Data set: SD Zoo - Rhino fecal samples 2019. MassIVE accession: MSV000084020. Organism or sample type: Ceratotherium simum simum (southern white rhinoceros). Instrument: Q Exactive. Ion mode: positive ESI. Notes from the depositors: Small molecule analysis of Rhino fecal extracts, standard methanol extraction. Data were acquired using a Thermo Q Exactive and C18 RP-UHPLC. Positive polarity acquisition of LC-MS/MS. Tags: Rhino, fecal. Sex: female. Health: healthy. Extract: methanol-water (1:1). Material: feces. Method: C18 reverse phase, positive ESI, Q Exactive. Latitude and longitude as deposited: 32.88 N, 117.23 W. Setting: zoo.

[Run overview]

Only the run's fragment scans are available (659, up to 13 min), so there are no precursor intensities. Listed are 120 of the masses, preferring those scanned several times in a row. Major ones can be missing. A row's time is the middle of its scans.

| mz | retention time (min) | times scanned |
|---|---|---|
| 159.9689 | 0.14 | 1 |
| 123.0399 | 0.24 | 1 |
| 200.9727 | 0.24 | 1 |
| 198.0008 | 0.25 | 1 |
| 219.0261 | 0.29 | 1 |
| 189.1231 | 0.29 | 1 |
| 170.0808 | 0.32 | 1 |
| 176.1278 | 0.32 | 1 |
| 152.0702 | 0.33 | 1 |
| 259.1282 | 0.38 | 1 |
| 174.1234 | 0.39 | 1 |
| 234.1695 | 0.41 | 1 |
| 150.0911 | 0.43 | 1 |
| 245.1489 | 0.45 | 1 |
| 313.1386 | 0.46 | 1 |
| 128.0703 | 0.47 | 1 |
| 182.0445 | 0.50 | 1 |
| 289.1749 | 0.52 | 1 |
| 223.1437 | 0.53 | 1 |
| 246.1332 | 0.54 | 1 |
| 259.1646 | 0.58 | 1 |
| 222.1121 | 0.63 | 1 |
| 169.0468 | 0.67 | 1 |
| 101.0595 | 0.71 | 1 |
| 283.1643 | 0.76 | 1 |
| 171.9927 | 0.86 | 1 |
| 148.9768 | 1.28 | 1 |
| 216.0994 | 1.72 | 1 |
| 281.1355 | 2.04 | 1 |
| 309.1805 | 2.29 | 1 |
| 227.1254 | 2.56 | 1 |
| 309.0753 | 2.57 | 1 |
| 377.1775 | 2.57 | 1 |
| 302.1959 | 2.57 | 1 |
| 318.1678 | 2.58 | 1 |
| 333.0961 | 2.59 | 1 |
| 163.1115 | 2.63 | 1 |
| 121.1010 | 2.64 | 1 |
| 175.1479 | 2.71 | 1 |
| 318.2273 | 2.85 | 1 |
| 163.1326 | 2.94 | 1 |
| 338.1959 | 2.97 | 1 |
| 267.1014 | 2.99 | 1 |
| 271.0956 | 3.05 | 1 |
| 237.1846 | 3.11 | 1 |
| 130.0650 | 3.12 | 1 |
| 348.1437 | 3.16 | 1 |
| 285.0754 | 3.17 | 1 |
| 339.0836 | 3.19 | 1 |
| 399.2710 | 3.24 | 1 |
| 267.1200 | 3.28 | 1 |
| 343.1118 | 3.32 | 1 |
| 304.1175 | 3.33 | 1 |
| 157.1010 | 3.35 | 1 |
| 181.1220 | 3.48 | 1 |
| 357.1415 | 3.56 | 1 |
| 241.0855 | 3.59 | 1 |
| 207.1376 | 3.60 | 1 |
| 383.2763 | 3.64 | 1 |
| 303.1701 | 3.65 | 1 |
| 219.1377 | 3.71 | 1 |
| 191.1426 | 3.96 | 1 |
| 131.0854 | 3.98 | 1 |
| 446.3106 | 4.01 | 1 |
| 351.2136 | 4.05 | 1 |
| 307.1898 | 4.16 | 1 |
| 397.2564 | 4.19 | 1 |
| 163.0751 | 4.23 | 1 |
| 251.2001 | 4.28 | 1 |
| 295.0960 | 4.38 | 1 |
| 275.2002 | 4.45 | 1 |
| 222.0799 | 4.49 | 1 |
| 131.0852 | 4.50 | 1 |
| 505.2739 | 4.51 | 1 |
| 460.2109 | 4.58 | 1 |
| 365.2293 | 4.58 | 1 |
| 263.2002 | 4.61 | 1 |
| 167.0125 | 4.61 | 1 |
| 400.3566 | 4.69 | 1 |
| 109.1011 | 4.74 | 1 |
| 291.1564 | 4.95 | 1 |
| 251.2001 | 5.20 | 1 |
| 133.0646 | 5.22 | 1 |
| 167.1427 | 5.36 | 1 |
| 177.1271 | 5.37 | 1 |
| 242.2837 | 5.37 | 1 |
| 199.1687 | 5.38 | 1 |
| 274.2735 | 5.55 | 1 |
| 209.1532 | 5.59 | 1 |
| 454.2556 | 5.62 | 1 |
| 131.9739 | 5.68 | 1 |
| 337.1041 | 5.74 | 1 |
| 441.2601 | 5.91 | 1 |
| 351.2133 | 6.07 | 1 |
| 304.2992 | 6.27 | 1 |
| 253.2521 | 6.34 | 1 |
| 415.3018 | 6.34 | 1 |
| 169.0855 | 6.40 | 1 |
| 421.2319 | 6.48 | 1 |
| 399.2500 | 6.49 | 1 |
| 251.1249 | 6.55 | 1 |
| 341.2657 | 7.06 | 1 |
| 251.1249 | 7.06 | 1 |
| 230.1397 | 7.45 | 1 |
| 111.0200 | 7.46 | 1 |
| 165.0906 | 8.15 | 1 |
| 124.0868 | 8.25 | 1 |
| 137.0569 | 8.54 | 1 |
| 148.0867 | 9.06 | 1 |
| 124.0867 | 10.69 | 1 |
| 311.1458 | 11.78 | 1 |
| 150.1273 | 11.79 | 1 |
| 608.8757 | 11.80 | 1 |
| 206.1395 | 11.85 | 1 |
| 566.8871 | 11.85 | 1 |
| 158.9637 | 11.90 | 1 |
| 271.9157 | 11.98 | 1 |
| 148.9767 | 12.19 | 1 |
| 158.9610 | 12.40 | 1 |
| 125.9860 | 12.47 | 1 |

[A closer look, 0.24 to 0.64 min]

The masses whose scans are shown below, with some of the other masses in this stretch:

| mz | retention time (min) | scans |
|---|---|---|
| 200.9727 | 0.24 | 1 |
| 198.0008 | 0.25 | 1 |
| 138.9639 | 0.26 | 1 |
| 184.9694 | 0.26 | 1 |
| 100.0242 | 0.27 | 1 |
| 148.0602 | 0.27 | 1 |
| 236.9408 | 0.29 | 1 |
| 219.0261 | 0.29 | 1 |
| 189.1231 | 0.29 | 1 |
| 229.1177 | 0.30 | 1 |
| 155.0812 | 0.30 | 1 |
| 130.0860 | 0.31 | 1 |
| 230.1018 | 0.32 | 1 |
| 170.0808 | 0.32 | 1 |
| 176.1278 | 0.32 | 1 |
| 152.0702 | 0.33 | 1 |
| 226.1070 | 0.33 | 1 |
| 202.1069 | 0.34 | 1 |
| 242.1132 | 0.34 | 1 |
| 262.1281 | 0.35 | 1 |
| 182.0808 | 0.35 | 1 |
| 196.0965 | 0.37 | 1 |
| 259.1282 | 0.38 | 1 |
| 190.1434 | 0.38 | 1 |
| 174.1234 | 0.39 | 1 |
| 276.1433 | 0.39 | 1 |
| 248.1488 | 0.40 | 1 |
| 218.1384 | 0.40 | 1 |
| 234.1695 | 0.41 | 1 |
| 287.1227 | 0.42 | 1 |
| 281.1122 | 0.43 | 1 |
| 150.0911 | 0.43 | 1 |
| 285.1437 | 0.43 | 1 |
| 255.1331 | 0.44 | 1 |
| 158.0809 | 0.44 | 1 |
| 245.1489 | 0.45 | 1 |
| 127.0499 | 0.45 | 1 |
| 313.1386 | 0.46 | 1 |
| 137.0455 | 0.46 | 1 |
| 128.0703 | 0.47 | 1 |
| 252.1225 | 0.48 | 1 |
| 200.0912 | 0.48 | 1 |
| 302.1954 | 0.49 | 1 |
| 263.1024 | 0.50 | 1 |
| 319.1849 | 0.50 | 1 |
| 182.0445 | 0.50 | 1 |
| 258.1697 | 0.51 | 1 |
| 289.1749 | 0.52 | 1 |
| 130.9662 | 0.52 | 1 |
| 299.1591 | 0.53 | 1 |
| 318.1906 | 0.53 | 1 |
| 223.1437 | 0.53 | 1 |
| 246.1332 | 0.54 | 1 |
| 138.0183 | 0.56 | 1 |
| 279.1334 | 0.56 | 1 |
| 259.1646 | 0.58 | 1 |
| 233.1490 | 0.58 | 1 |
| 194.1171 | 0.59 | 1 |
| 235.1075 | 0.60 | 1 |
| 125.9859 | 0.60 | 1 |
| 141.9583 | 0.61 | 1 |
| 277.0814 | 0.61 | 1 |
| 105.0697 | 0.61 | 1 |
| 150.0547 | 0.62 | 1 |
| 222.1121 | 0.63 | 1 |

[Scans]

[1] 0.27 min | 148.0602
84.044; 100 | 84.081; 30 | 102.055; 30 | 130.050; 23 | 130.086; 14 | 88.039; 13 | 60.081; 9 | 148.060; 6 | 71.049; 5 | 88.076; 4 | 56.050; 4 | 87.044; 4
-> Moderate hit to glutamic acid, NC(CCC(=O)O)C(=O)O; C5H9NO4 as [M+H]+. The formula is firmer than the structure.
Peaks: 56.050 C3H6N+ (C2H4O4 lost) | 84.044 C4H6NO+ (CH2O2 + H2O lost) | 102.055 C4H8NO2+ (CH2O2 lost) | 130.050 C5H8NO3+ (H2O lost) | 148.060 precursor

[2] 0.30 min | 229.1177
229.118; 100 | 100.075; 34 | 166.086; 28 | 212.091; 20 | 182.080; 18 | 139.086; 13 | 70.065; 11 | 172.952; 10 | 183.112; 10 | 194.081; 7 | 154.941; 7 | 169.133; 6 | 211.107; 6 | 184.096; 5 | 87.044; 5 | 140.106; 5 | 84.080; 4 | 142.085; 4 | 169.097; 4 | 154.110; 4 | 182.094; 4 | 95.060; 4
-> Composition C10H17N2O4+; not identified further.
Peaks: 70.065 C4H8N+ | 84.080 C5H10N+ | 87.044 C4H7O2+ | 95.060 C5H7N2+ | 100.075 C5H10NO+ | 139.086 C7H11N2O+ (C3H6O3 lost) | 140.106 C8H14NO+ (C2H3NO3 lost) | 142.085 C7H12NO2+ (C3H5NO2 lost) | 166.086 C9H12NO2+ (CH5NO2 lost) | 169.097 C8H13N2O2+ (C2H4O2 lost) | 183.112 C9H15N2O2+ (CH2O2 lost) | 194.081 C10H12NO3+ (H2O + NH3 lost) | 211.107 C10H15N2O3+ (H2O lost) | 212.091 C10H14NO4+ (NH3 lost) | 229.118 precursor

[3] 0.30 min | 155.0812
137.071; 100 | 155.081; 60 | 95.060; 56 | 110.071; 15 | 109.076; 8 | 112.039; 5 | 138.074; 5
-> Composition C7H11N2O2+; not identified further.
Peaks: 95.060 C5H7N2+ (C2H4O2 lost) | 109.076 C6H9N2+ (CH2O2 lost) | 112.039 C5H6NO2+ (C2H5N lost) | 137.071 C7H9N2O+ (H2O lost) | 155.081 precursor

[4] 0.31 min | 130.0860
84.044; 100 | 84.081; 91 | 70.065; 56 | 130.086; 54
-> Composition C6H12NO2+; not identified further. Class: Carboxylic acids and derivatives.
Peaks: 70.065 C4H8N+ (C2H4O2 lost) | 84.044 C4H6NO+ (C2H6O lost) | 84.081 C5H10N+ (CH2O2 lost) | 130.086 precursor

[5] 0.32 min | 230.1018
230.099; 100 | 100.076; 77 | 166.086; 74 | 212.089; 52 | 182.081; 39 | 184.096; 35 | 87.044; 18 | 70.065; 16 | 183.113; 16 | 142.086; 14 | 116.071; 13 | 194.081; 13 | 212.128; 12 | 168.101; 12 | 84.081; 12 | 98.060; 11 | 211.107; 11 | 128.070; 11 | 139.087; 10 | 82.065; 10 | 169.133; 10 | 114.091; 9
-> Losses from the precursor: 2 H2O to 194.081, CH2O2 to 184.096, CH2O2 + H2O to 166.086, C5H8O4 to 98.060. Fragments with one fitting formula: 166.086 C9H12NO2+, 142.086 C7H12NO2+, 139.087 C7H11N2O+, 128.070 C6H10NO2+, 116.071 C5H10NO2+, 114.091 C6H12NO+, 100.076 C5H10NO+, 98.060 C5H8NO+, 87.044 C4H7O2+, 84.081 C5H10N+, 82.065 C5H8N+, 70.065 C4H8N+.

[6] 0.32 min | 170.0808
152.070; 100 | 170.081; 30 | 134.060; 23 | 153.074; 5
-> Composition C8H12NO3+; not identified further. Class: Pyridines and derivatives.
Peaks: 134.060 C8H8NO+ (2 H2O lost) | 152.070 C8H10NO2+ (H2O lost) | 170.081 precursor

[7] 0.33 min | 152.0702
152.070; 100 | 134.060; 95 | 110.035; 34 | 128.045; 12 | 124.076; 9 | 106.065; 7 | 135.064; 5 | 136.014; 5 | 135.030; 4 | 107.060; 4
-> Composition C8H10NO2+; not identified further.
Peaks: 106.065 C7H8N+ (CH2O2 lost) | 124.076 C7H10NO+ (CO lost) | 134.060 C8H8NO+ (H2O lost) | 152.070 precursor

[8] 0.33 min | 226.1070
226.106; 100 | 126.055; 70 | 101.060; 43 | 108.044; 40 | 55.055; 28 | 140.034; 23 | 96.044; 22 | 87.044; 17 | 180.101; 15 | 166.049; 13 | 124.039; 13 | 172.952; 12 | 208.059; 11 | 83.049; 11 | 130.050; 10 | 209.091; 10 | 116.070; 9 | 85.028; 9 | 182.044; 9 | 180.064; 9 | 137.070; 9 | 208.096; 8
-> Composition C11H16NO4+; not identified further.
Peaks: 55.055 C4H7+ | 83.049 C5H7O+ | 85.028 C4H5O2+ | 87.044 C4H7O2+ | 96.044 C5H6NO+ | 101.060 C5H9O2+ | 108.044 C6H6NO+ | 116.070 C5H10NO2+ | 124.039 C6H6NO2+ | 126.055 C6H8NO2+ | 130.050 C5H8NO3+ (C6H8O lost) | 140.034 C6H6NO3+ (C5H10O lost) | 166.049 C8H8NO3+ (C3H8O lost) | 180.064 C9H10NO3+ (C2H6O lost) | 180.101 C10H14NO2+ (CH2O2 lost) | 182.044 C8H8NO4+ (C3H8 lost) | 208.096 C11H14NO3+ (H2O lost) | 226.106 precursor
Structure candidates for C11H15NO4 [M+H]+, most likely first: 5-(3-hydroxy-2-methyl-4-oxo-1-pyridinyl)pentanoic acid, Cc1c(O)c(=O)ccn1CCCCC(=O)O, p=0.17 | something else, p=0.83

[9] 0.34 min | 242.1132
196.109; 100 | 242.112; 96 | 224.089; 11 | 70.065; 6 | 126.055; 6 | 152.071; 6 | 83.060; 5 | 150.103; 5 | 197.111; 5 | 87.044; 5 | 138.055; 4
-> Ion C10H16N3O4+, likely [M+H]+ of C10H15N3O4; structure open.
Peaks: 70.065 C4H8N+ | 83.060 C4H7N2+ | 87.044 C4H7O2+ | 126.055 C6H8NO2+ | 138.055 C7H8NO2+ | 150.103 C8H12N3+ (C2H4O4 lost) | 152.071 C8H10NO2+ (C2H6N2O2 lost) | 196.109 C9H14N3O2+ (CH2O2 lost) | 242.112 precursor
Structure candidates for C10H15N3O4 [M+H]+, most likely first: CCC(NC(Cc1cnc[nH]1)C(=O)O)C(=O)O, p=0.06 | 2-imino-3-methylene-5-(carboxy-threoninyl)pyrrolidine, C=C1CC(C(=O)NC(C(=O)O)C(C)O)NC1=N, p=0.03 | NC1CCC(=O)N2CCCC(C(=O)O)N2C1=O, p=0.03 | something else, p=0.88

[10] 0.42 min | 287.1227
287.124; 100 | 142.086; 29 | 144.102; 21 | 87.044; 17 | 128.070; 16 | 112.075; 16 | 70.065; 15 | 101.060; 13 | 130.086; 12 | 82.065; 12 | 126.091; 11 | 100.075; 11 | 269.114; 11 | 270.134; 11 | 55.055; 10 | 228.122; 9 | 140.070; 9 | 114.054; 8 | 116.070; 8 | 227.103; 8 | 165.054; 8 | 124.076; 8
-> Formula candidates: C12H19N2O6+ 0.82. Top candidate: [M+H]+ of C12H18N2O6. Under C12H19N2O6+: fragments: 228.122 C11H18NO4+, 227.103 C10H15N2O4+, 165.054 C9H9O3+, 144.102 C7H14NO2+, 142.086 C7H12NO2+, 140.070 C7H10NO2+, 130.086 C6H12NO2+, 128.070 C6H10NO2+, 126.091 C7H12NO+, 124.076 C7H10NO+, 116.070 C5H10NO2+, 114.054 C5H8NO2+, 112.075 C6H10NO+, 101.060 C5H9O2+, 100.075 C5H10NO+, 87.044 C4H7O2+, 82.065 C5H8N+, 70.065 C4H8N+, 55.055 C4H7+.

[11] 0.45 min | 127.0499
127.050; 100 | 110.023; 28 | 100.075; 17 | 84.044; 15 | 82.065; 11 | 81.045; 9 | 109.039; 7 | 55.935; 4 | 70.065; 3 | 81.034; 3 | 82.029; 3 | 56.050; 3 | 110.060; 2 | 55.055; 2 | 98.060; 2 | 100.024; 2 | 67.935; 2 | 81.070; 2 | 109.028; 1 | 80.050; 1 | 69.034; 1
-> [M+H]+ of C5H6N2O2, probably Thymine, Cc1cnc(O)nc1O. Class: Diazines.
Peaks: 55.055 C4H7+ (CN2O2 lost) | 56.050 C3H6N+ (C2HNO2 lost) | 69.034 C4H5O+ (CH2N2O lost) | 81.045 C4H5N2+ (CH2O2 lost) | 82.029 C4H4NO+ (CH3NO lost) | 84.044 C4H6NO+ (HNCO lost) | 109.039 C5H5N2O+ (H2O lost) | 110.023 C5H4NO2+ (NH3 lost) | 127.050 precursor
Structure candidates for C5H6N2O2 [M+H]+, most likely first: Thymine, Cc1cnc(O)nc1O, p=0.84 | something else, p=0.16

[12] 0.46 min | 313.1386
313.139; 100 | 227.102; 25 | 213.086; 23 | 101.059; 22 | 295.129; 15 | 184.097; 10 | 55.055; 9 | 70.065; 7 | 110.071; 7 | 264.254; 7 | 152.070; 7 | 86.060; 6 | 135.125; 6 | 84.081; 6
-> Tentative composition C14H21N2O6+. This scan alone may not settle the call.
Peaks: 55.055 C4H7+ | 70.065 C4H8N+ | 84.081 C5H10N+ | 86.060 C4H8NO+ | 101.059 C5H9O2+ | 152.070 C8H10NO2+ | 184.097 C9H14NO3+ | 213.086 C9H13N2O4+ | 227.102 C10H15N2O4+ (C4H6O2 lost) | 295.129 C14H19N2O5+ (H2O lost) | 313.139 precursor
Structure candidates for C14H20N2O6 [M+H]+, most likely first: CC(C)(C)OC(=O)N1CCCC1C(=O)ON1C(=O)CCC1=O, p=0.12 | something else, p=0.88

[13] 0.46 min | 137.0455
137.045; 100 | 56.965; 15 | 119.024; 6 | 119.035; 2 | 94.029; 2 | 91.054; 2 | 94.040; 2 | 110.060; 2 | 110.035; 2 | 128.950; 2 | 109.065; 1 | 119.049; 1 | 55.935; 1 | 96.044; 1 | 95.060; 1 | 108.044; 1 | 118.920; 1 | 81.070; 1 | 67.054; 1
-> Composition C5H5N4O+; not identified further. This scan alone may not settle the call.

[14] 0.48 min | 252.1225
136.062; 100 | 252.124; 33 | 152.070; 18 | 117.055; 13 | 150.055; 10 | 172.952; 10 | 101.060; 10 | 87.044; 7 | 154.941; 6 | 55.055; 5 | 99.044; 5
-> Tentative composition C13H18NO4+. This scan alone may not settle the call.

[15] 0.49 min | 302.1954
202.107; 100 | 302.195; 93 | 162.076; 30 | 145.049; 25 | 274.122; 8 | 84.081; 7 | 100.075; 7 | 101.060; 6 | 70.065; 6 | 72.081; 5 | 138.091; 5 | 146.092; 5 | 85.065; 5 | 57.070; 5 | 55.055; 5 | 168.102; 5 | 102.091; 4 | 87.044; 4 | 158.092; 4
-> [M+H]+ of C15H27NO5, probably CC1(C)CC(O)CC(C)(C)N1CCOC(=O)CCC(=O)O.
Peaks: 55.055 C4H7+ | 57.070 C4H9+ | 70.065 C4H8N+ | 72.081 C4H10N+ | 84.081 C5H10N+ tetrahydropyridinium (piperidine type) | 85.065 C5H9O+ | 87.044 C4H7O2+ | 100.075 C5H10NO+ | 101.060 C5H9O2+ | 102.091 C5H12NO+ | 138.091 C8H12NO+ | 145.049 C6H9O4+ (piece *CCOC(=O)CCC(=O)O) | 162.076 C6H12NO4+ | 168.102 C9H14NO2+ | 202.107 C9H16NO4+ | 302.195 precursor
Structure candidates for C15H27NO5 [M+H]+, most likely first: CC1(C)CC(O)CC(C)(C)N1CCOC(=O)CCC(=O)O, p=0.71 | something else, p=0.29

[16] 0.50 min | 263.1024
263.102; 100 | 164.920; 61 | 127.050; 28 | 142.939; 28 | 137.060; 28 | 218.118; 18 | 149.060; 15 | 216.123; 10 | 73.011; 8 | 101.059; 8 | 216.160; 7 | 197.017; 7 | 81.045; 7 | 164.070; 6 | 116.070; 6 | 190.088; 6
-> Composition C13H15N2O4+; not identified further. This scan alone may not settle the call.

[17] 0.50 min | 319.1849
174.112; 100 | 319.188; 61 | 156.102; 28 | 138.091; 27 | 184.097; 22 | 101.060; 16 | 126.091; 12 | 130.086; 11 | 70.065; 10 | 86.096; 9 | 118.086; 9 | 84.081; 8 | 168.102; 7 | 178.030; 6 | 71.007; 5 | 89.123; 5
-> Fragments with one fitting formula: 174.112 C8H16NO3+, 168.102 C9H14NO2+, 156.102 C8H14NO2+, 138.091 C8H12NO+, 130.086 C6H12NO2+, 126.091 C7H12NO+, 118.086 C5H12NO2+, 101.060 C5H9O2+, 86.096 C5H12N+, 84.081 C5H10N+, 70.065 C4H8N+. Formula candidates: C14H27N2O6+ 0.36.

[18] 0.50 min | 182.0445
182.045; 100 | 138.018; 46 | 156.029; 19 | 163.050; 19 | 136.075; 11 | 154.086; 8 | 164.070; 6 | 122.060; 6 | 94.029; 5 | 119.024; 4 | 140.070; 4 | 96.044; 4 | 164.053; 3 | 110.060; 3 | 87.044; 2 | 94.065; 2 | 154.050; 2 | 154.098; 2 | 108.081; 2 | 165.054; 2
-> Tentative composition C8H8NO4+.
Peaks: 94.029 C5H4NO+ (C3H4O3 lost) | 94.065 C6H8N+ (C2O4 lost) | 96.044 C5H6NO+ (C3H2O3 lost) | 110.060 C6H8NO+ (C2O3 lost) | 138.018 C6H4NO3+ (C2H4O lost) | 154.050 C7H8NO3+ (CO lost) | 156.029 C6H6NO4+ (C2H2 lost) | 182.045 precursor

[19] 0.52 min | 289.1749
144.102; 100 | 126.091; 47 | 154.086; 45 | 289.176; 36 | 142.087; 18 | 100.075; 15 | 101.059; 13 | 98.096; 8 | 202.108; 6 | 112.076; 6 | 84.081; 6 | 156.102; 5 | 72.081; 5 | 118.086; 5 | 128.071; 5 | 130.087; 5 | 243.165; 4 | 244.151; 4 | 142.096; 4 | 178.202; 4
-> Tentative composition C13H25N2O5+.
Peaks: 72.081 C4H10N+ | 84.081 C5H10N+ | 98.096 C6H12N+ | 100.075 C5H10NO+ | 101.059 C5H9O2+ | 112.076 C6H10NO+ | 118.086 C5H12NO2+ | 126.091 C7H12NO+ | 128.071 C6H10NO2+ | 130.087 C6H12NO2+ | 142.087 C7H12NO2+ | 144.102 C7H14NO2+ | 154.086 C8H12NO2+ | 156.102 C8H14NO2+ | 289.176 precursor

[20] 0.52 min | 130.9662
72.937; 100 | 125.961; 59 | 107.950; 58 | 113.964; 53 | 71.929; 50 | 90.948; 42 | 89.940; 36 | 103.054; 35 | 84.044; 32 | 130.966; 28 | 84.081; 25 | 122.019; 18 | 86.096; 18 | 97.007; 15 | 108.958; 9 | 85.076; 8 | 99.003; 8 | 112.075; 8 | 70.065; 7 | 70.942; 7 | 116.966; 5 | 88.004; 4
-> Reads as iron adduct ion (FeC2H5NO2+).

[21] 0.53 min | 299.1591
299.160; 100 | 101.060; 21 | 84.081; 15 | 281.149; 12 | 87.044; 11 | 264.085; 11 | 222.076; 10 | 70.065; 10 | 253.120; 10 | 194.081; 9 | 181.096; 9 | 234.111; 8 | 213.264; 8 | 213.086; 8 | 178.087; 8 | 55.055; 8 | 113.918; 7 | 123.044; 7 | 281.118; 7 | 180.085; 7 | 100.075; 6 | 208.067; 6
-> Composition C14H23N2O5+; not identified further. This scan alone may not settle the call.
Peaks: 55.055 C4H7+ | 70.065 C4H8N+ | 84.081 C5H10N+ | 87.044 C4H7O2+ | 100.075 C5H10NO+ | 101.060 C5H9O2+ | 123.044 C7H7O2+ | 181.096 C9H13N2O2+ | 194.081 C10H12NO3+ | 213.086 C9H13N2O4+ (C5H10O lost) | 222.076 C11H12NO4+ | 281.149 C14H21N2O4+ (H2O lost) | 299.160 precursor

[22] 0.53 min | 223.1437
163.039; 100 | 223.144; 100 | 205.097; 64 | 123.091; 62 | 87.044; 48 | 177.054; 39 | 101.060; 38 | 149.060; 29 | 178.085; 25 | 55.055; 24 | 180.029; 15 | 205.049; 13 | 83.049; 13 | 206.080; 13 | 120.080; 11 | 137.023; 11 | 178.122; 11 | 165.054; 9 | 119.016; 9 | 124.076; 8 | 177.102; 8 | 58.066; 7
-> Tentative composition C12H19N2O2+. This scan alone may not settle the call.
Peaks: 55.055 C4H7+ | 58.066 C3H8N+ | 83.049 C5H7O+ | 87.044 C4H7O2+ | 101.060 C5H9O2+ | 120.080 C8H10N+ | 123.091 C7H11N2+ | 124.076 C7H10NO+ (C5H9NO lost) | 149.060 C9H9O2+ (C3H10N2 lost) | 177.102 C10H13N2O+ (C2H6O lost) | 178.085 C10H12NO2+ (C2H7N lost) | 178.122 C11H16NO+ (CH3NO lost) | 223.144 precursor

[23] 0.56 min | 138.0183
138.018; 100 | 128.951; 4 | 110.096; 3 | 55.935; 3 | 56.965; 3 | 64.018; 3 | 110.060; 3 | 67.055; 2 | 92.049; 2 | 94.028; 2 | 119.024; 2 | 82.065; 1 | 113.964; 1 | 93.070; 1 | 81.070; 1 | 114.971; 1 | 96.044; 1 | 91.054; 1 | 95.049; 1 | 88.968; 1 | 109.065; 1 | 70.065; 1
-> Tentative composition C6H4NO3+. May be an in-source fragment.

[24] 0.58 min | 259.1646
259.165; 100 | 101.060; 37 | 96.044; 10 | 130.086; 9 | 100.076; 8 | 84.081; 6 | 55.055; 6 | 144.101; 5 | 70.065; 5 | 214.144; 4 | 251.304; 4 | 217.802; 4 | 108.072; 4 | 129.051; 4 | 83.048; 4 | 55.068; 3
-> Composition C12H23N2O4+; not identified further. This scan alone may not settle the call.
Peaks: 55.055 C4H7+ | 70.065 C4H8N+ | 83.048 C5H7O+ | 84.081 C5H10N+ | 96.044 C5H6NO+ | 100.076 C5H10NO+ | 101.060 C5H9O2+ | 130.086 C6H12NO2+ | 144.101 C7H14NO2+ | 214.144 C11H20NO3+ (CH3NO lost) | 259.165 precursor

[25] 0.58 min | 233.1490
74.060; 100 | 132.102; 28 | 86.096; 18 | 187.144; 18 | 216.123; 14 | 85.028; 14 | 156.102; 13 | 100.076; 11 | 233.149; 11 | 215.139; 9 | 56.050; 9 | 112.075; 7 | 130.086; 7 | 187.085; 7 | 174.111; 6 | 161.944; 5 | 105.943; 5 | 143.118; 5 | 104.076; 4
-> Ion C10H21N2O4+, likely [M+H]+ of C10H20N2O4; structure open. Class: Carboxylic acids and derivatives.
Peaks: 56.050 C3H6N+ | 74.060 C3H8NO+ | 85.028 C4H5O2+ | 86.096 C5H12N+ | 100.076 C5H10NO+ | 112.075 C6H10NO+ | 130.086 C6H12NO2+ | 132.102 C6H14NO2+ | 143.118 C7H15N2O+ (C3H6O3 lost) | 156.102 C8H14NO2+ (C2H7NO2 lost) | 174.111 C8H16NO3+ (C2H5NO lost) | 187.144 C9H19N2O2+ (CH2O2 lost) | 215.139 C10H19N2O3+ (H2O lost) | 216.123 C10H18NO4+ (NH3 lost) | 233.149 precursor

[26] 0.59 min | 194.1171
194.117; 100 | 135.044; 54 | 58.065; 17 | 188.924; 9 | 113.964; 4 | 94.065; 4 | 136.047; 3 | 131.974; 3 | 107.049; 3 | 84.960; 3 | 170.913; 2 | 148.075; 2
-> [M]+ of C11H16NO2; best candidate, uncertain: (4-carboxyphenyl)methyl-trimethylazanium, C[N+](C)(C)Cc1ccc(C(=O)O)cc1.
Peaks: 58.065 C3H8N+ | 94.065 C6H8N+ | 107.049 C7H7O+ (C4H9NO lost) | 135.044 C8H7O2+ (C3H9N lost) | 148.075 C9H10NO+ (C2H6O lost) | 194.117 precursor
Structure candidates for C11H16NO2 [M]+, most likely first: (4-carboxyphenyl)methyl-trimethylazanium, C[N+](C)(C)Cc1ccc(C(=O)O)cc1, p=0.54 | (3-carboxyphenyl)methyl-trimethylazanium, C[N+](C)(C)Cc1cccc(C(=O)O)c1, p=0.06 | something else, p=0.40

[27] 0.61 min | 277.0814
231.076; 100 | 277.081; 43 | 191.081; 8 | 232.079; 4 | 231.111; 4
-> Ion C13H13N2O5+, likely [M+H]+ of C13H12N2O5; structure open.
Peaks: 191.081 C10H11N2O2+ (C3H2O3 lost) | 231.076 C12H11N2O3+ (CH2O2 lost) | 277.081 precursor

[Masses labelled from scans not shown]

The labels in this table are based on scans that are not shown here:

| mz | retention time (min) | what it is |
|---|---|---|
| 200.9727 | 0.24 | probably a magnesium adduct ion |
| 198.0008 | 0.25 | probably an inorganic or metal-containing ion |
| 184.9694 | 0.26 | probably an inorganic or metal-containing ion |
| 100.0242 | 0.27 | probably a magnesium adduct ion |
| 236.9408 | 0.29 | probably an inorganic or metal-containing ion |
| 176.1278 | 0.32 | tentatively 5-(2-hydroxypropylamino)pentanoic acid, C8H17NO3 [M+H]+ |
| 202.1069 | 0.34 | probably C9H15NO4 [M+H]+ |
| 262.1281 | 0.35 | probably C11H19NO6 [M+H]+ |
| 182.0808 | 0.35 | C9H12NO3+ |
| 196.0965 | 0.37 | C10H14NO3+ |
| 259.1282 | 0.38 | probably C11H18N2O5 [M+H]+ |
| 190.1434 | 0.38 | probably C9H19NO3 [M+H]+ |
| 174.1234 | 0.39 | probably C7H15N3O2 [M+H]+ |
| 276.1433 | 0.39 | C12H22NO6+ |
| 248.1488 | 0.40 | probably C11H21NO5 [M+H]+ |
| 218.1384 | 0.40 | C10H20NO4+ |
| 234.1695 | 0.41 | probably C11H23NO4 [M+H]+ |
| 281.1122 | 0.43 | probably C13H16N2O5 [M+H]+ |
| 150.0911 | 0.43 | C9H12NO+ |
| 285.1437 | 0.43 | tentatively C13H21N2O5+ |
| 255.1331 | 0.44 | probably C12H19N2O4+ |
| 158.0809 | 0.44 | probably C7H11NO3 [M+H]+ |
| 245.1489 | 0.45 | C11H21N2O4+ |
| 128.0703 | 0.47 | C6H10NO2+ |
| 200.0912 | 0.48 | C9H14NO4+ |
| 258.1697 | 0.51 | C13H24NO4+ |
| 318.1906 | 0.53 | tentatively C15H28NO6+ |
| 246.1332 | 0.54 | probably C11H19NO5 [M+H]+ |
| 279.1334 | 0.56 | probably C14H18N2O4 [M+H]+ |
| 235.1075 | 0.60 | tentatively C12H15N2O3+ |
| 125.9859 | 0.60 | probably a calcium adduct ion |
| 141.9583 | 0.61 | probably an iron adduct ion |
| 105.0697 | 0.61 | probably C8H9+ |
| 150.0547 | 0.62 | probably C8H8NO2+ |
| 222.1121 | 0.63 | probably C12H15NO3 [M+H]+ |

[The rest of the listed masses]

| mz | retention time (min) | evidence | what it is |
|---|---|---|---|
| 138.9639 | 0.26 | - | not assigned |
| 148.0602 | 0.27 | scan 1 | tentatively glutamic acid or an isomer, C5H9NO4 [M+H]+ |
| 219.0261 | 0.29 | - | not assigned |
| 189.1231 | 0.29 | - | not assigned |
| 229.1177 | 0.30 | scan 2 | C10H17N2O4+ |
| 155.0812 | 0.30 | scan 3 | C7H11N2O2+ |
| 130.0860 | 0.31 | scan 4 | C6H12NO2+ |
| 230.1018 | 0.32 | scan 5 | not assigned |
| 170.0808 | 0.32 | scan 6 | C8H12NO3+ |
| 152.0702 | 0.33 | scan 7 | C8H10NO2+ |
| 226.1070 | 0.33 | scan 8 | C11H16NO4+ |
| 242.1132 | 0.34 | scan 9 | probably C10H15N3O4 [M+H]+ |
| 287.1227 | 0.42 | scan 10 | not assigned |
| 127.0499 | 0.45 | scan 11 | likely Thymine, C5H6N2O2 [M+H]+ |
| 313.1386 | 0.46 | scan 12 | tentatively C14H21N2O6+ |
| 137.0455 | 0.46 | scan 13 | probably C5H5N4O+ |
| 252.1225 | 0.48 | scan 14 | tentatively C13H18NO4+ |
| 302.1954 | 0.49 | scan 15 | likely CC1(C)CC(O)CC(C)(C)N1CCOC(=O)CCC(=O)O, C15H27NO5 [M+H]+, usually a lab contaminant |
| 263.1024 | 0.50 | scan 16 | probably C13H15N2O4+ |
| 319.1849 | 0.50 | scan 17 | not assigned |
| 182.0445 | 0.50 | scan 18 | tentatively C8H8NO4+ |
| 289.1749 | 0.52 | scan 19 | tentatively C13H25N2O5+ |
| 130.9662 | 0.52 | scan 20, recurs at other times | probably an iron adduct ion (perhaps background, or a peak's tail) |
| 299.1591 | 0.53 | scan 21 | probably C14H23N2O5+ |
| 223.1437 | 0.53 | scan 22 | tentatively C12H19N2O2+ |
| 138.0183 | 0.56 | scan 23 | tentatively C6H4NO3+ |
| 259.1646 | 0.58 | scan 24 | probably C12H23N2O4+ |
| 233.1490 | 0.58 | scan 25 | probably C10H20N2O4 [M+H]+ |
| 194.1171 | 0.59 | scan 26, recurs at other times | tentatively (4-carboxyphenyl)methyl-trimethylazanium, C11H16NO2 [M]+, usually a lab contaminant (perhaps background, or a peak's tail) |
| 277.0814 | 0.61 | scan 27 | probably C13H12N2O5 [M+H]+ |